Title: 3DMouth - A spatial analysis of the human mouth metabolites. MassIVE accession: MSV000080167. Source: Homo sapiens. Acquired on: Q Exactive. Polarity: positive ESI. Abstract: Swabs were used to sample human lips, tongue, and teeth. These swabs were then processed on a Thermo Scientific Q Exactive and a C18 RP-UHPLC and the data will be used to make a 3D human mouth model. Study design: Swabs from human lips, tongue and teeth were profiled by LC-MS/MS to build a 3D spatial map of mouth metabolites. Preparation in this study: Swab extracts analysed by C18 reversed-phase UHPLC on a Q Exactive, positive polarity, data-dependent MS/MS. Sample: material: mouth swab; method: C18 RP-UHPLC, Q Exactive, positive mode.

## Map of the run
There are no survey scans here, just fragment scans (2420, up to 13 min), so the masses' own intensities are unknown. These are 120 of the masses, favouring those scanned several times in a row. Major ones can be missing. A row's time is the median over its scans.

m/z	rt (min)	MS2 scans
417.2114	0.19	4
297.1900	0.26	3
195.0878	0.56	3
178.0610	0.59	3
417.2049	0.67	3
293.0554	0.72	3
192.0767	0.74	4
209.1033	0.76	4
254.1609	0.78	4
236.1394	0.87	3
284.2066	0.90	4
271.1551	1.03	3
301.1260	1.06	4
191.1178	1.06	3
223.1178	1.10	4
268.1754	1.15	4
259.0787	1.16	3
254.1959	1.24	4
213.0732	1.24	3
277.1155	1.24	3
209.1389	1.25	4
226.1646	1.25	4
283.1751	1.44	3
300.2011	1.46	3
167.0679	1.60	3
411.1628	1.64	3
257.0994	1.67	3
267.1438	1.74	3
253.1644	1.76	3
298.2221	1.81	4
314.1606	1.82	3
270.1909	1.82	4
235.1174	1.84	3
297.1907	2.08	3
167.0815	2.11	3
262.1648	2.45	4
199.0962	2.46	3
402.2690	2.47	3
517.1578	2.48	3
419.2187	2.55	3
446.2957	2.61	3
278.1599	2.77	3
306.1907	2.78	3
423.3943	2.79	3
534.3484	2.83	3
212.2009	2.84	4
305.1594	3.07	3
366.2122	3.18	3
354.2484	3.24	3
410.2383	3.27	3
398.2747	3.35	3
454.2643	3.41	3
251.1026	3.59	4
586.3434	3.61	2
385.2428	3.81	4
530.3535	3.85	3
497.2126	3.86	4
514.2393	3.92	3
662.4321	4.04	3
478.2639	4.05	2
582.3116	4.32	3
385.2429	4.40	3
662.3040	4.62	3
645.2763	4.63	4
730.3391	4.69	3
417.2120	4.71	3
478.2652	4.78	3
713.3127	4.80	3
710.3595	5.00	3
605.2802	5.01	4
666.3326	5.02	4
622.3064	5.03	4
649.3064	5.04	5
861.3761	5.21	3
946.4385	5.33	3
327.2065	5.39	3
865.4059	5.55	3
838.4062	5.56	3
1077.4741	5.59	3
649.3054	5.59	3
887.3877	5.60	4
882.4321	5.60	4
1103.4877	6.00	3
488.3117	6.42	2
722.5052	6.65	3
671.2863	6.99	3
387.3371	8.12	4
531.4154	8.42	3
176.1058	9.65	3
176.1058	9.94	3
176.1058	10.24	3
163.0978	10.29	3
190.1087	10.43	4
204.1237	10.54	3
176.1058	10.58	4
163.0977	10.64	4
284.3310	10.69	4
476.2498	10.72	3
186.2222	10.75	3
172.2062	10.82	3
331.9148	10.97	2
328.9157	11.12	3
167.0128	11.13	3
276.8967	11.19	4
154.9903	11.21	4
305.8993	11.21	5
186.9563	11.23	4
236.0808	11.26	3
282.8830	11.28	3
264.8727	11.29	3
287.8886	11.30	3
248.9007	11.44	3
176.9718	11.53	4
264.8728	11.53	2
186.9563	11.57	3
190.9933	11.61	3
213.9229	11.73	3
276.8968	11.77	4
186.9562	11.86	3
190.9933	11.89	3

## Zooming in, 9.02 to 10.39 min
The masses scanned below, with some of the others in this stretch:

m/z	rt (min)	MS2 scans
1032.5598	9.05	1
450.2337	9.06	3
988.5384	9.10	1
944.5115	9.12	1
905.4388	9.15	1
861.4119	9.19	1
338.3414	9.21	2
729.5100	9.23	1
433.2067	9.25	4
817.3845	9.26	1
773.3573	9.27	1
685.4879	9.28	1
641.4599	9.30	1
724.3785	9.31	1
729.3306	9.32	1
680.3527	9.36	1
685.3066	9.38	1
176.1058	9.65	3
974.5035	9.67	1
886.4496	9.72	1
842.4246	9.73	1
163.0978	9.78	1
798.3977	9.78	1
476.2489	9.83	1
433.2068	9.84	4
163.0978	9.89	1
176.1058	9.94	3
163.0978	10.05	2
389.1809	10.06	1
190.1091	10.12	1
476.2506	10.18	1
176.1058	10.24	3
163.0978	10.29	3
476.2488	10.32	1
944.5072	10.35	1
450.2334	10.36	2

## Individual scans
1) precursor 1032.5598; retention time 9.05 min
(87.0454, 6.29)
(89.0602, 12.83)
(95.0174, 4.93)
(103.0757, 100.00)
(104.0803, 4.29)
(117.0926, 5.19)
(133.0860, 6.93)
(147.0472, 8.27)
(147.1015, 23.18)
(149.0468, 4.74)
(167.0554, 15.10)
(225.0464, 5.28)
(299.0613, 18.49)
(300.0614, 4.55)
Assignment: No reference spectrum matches. No confident formula. By mass alone: 89.0602 C4H9O2+, 87.0454 C4H7O2+.

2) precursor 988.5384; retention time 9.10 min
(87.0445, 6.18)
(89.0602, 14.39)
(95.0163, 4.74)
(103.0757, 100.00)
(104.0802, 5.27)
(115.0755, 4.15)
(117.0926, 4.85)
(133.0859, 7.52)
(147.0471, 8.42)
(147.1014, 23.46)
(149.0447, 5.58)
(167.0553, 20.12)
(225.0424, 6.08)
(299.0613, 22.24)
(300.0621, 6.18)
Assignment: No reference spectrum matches. No confident formula. By mass alone: 89.0602 C4H9O2+, 87.0445 C4H7O2+.

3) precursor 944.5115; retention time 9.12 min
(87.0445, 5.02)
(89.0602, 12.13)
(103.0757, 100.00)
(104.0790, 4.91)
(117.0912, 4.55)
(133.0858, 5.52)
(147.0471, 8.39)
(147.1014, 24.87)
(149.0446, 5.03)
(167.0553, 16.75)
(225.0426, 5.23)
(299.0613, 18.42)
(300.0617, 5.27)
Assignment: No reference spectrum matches. No confident formula. By mass alone: 89.0602 C4H9O2+, 87.0445 C4H7O2+.

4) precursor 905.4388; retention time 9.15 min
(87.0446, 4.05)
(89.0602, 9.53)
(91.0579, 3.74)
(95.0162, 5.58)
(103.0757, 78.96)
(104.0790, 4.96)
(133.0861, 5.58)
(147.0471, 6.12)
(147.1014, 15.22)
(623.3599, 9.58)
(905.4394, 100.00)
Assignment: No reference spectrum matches. No confident formula. By mass alone: 89.0602 C4H9O2+, 87.0446 C4H7O2+.

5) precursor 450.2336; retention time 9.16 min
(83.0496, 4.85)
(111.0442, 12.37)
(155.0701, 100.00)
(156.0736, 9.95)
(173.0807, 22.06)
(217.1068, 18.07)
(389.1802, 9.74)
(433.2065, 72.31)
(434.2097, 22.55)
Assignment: Likely 1,4,7,14,17,20-hexaoxacyclohexacosane-8,13,21,26-tetrone, O=C1CCCCC(=O)OCCOCCOC(=O)CCCCC(=O)OCCOCCO1 (C20H32O10, [M+NH4]+). Confidence 0.74.
Chance of each structure for C20H32O10 [M+NH4]+:
- 1,4,7,14,17,20-hexaoxacyclohexacosane-8,13,21,26-tetrone, O=C1CCCCC(=O)OCCOCCOC(=O)CCCCC(=O)OCCOCCO1 0.74
- not listed 0.26
Peak assignments:
- 83.0496 C5H7O+
- 111.0442 C6H7O2+
- 217.1068 C10H17O5+
- 389.1802 C18H29O9+
- 433.2065 C20H33O10+

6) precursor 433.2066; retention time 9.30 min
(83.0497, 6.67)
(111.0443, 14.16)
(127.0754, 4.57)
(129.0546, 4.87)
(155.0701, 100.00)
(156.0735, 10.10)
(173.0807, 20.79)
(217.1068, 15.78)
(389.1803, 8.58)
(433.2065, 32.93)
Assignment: [M+H]+ of C20H32O10; best candidate, uncertain: 1,4,7,14,17,20-hexaoxacyclohexacosane-8,13,21,26-tetrone, O=C1CCCCC(=O)OCCOCCOC(=O)CCCCC(=O)OCCOCCO1. Confidence 0.67.
Chance of each structure for C20H32O10 [M+H]+:
- 1,4,7,14,17,20-hexaoxacyclohexacosane-8,13,21,26-tetrone, O=C1CCCCC(=O)OCCOCCOC(=O)CCCCC(=O)OCCOCCO1 0.67
- not listed 0.33
Peak assignments:
- 83.0497 C5H7O+
- 111.0443 C6H7O2+
- 127.0754 C7H11O2+
- 129.0546 C6H9O3+
- 217.1068 C10H17O5+
- 389.1803 C18H29O9+
- 433.2065 C20H33O10+ (precursor)

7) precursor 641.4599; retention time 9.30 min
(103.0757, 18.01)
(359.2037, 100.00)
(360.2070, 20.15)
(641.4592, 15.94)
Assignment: Ion formula probably C34H66NaO9+. Confidence 0.51.
Peak assignments:
- 103.0757 C5H11O2+
- 359.2037 C16H32NaO7+
- 641.4592 C34H66NaO9+ (precursor)

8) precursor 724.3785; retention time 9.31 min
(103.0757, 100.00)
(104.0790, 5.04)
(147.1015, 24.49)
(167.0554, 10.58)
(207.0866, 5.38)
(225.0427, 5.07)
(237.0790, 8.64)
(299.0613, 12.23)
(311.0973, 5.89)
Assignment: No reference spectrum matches. Tentative formulas, best first: C33H58NO16+ 0.23.

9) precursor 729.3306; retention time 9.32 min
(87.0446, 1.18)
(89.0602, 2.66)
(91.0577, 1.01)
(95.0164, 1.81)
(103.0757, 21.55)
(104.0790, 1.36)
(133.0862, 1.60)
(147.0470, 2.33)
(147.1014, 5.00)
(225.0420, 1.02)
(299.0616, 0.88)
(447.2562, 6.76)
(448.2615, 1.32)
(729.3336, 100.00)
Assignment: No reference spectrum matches. No confident formula. By mass alone: 89.0602 C4H9O2+, 87.0446 C4H7O2+.

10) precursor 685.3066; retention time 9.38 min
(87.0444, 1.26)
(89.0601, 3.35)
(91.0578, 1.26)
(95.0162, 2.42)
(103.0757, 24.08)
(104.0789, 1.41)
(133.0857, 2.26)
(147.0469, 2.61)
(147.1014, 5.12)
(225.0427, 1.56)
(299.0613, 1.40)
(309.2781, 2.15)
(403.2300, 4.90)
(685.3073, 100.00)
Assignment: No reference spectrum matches. No confident formula. By mass alone: 89.0601 C4H9O2+, 87.0444 C4H7O2+.

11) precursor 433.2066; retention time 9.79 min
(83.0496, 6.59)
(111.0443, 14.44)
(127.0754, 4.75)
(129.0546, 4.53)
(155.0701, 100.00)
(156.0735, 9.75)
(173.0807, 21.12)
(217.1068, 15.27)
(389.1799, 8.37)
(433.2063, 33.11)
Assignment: [M+H]+ of C20H32O10; best candidate, uncertain: 1,4,7,14,17,20-hexaoxacyclohexacosane-8,13,21,26-tetrone, O=C1CCCCC(=O)OCCOCCOC(=O)CCCCC(=O)OCCOCCO1. Confidence 0.67. Class: Carboxylic acids and derivatives.
Chance of each structure for C20H32O10 [M+H]+:
- 1,4,7,14,17,20-hexaoxacyclohexacosane-8,13,21,26-tetrone, O=C1CCCCC(=O)OCCOCCOC(=O)CCCCC(=O)OCCOCCO1 0.67
- not listed 0.33
Peak assignments:
- 83.0496 C5H7O+
- 111.0443 C6H7O2+
- 127.0754 C7H11O2+
- 129.0546 C6H9O3+
- 217.1068 C10H17O5+
- 389.1799 C18H29O9+
- 433.2063 C20H33O10+ (precursor)

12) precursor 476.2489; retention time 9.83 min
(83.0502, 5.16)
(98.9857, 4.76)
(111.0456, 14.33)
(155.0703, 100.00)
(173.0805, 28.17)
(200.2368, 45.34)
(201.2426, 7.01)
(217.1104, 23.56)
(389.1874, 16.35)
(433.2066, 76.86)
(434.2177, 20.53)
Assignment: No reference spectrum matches. Tentative formulas, best first: C22H38NO10+ 0.18; C20H39NNaO10+ 0.12.

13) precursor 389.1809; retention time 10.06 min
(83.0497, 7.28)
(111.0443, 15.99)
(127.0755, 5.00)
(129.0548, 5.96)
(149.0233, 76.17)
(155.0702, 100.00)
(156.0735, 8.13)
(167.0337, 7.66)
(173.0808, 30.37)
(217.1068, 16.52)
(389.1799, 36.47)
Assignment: [M+H]+ of C18H28O9; best candidate, uncertain: 1,4,7,14,17-pentaoxacyclotricosane-8,13,18,23-tetrone, O=C1CCCCC(=O)OCCOC(=O)CCCCC(=O)OCCOCCO1. Confidence 0.65.
Chance of each structure for C18H28O9 [M+H]+:
- 1,4,7,14,17-pentaoxacyclotricosane-8,13,18,23-tetrone, O=C1CCCCC(=O)OCCOC(=O)CCCCC(=O)OCCOCCO1 0.65
- not listed 0.35
Peak assignments:
- 83.0497 C5H7O+
- 111.0443 C6H7O2+
- 127.0755 C7H11O2+
- 129.0548 C6H9O3+
- 149.0233 C8H5O3+
- 167.0337 C8H7O4+
- 217.1068 C10H17O5+
- 389.1799 C18H29O9+ (precursor)

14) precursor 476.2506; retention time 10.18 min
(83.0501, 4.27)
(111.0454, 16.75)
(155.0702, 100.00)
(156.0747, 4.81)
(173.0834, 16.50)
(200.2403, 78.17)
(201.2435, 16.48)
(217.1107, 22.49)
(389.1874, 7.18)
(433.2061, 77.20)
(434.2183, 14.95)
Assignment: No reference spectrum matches. Tentative formulas, best first: C22H38NO10+ 0.18.

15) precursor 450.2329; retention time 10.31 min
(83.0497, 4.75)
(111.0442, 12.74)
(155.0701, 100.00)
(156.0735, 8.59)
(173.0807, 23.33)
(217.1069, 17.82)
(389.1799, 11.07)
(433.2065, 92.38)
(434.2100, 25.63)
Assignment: Likely 1,4,7,14,17,20-hexaoxacyclohexacosane-8,13,21,26-tetrone, O=C1CCCCC(=O)OCCOCCOC(=O)CCCCC(=O)OCCOCCO1 (C20H32O10, [M+NH4]+). Confidence 0.74.
Chance of each structure for C20H32O10 [M+NH4]+:
- 1,4,7,14,17,20-hexaoxacyclohexacosane-8,13,21,26-tetrone, O=C1CCCCC(=O)OCCOCCOC(=O)CCCCC(=O)OCCOCCO1 0.74
- not listed 0.26
Peak assignments:
- 83.0497 C5H7O+
- 111.0442 C6H7O2+
- 217.1069 C10H17O5+
- 389.1799 C18H29O9+
- 433.2065 C20H33O10+

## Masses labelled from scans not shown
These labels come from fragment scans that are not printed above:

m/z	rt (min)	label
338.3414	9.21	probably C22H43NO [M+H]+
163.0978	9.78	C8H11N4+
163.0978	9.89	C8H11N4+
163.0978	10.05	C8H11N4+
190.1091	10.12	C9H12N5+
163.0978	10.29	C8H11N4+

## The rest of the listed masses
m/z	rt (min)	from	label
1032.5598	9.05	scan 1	not assigned
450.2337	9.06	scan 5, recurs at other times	likely 1,4,7,14,17,20-hexaoxacyclohexacosane-8,13,21,26-tetrone, C20H32O10 [M+NH4]+, usually a lab contaminant (perhaps background, or a peak's tail)
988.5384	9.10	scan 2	not assigned
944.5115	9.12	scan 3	not assigned
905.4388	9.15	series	probably an ethoxylated polymer, one of a series with steps of C2H4O
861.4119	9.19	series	probably an ethoxylated polymer, one of a series with steps of C2H4O
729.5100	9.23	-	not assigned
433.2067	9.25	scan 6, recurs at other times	tentatively 1,4,7,14,17,20-hexaoxacyclohexacosane-8,13,21,26-tetrone, C20H32O10 [M+H]+, usually a lab contaminant (perhaps background, or a peak's tail)
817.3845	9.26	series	probably an ethoxylated polymer, one of a series with steps of C2H4O
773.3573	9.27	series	probably an ethoxylated polymer, one of a series with steps of C2H4O
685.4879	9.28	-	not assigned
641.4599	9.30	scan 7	tentatively C34H66NaO9+
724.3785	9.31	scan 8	not assigned
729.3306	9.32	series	probably an ethoxylated polymer, one of a series with steps of C2H4O
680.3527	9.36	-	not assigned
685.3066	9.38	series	probably an ethoxylated polymer, one of a series with steps of C2H4O
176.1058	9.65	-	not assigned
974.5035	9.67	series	probably an ethoxylated polymer, one of a series with steps of C2H4O
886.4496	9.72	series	probably an ethoxylated polymer, one of a series with steps of C2H4O
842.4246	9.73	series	probably an ethoxylated polymer, one of a series with steps of C2H4O
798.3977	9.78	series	probably an ethoxylated polymer, one of a series with steps of C2H4O
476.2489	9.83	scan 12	not assigned
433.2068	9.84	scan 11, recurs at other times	tentatively 1,4,7,14,17,20-hexaoxacyclohexacosane-8,13,21,26-tetrone, C20H32O10 [M+H]+, usually a lab contaminant (perhaps background, or a peak's tail)
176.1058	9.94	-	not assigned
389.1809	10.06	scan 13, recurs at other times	tentatively 1,4,7,14,17-pentaoxacyclotricosane-8,13,18,23-tetrone, C18H28O9 [M+H]+, usually a lab contaminant (perhaps background, or a peak's tail)
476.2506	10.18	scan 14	not assigned
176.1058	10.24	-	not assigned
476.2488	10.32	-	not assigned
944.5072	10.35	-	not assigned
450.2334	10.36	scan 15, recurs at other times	likely 1,4,7,14,17,20-hexaoxacyclohexacosane-8,13,21,26-tetrone, C20H32O10 [M+NH4]+, usually a lab contaminant (perhaps background, or a peak's tail)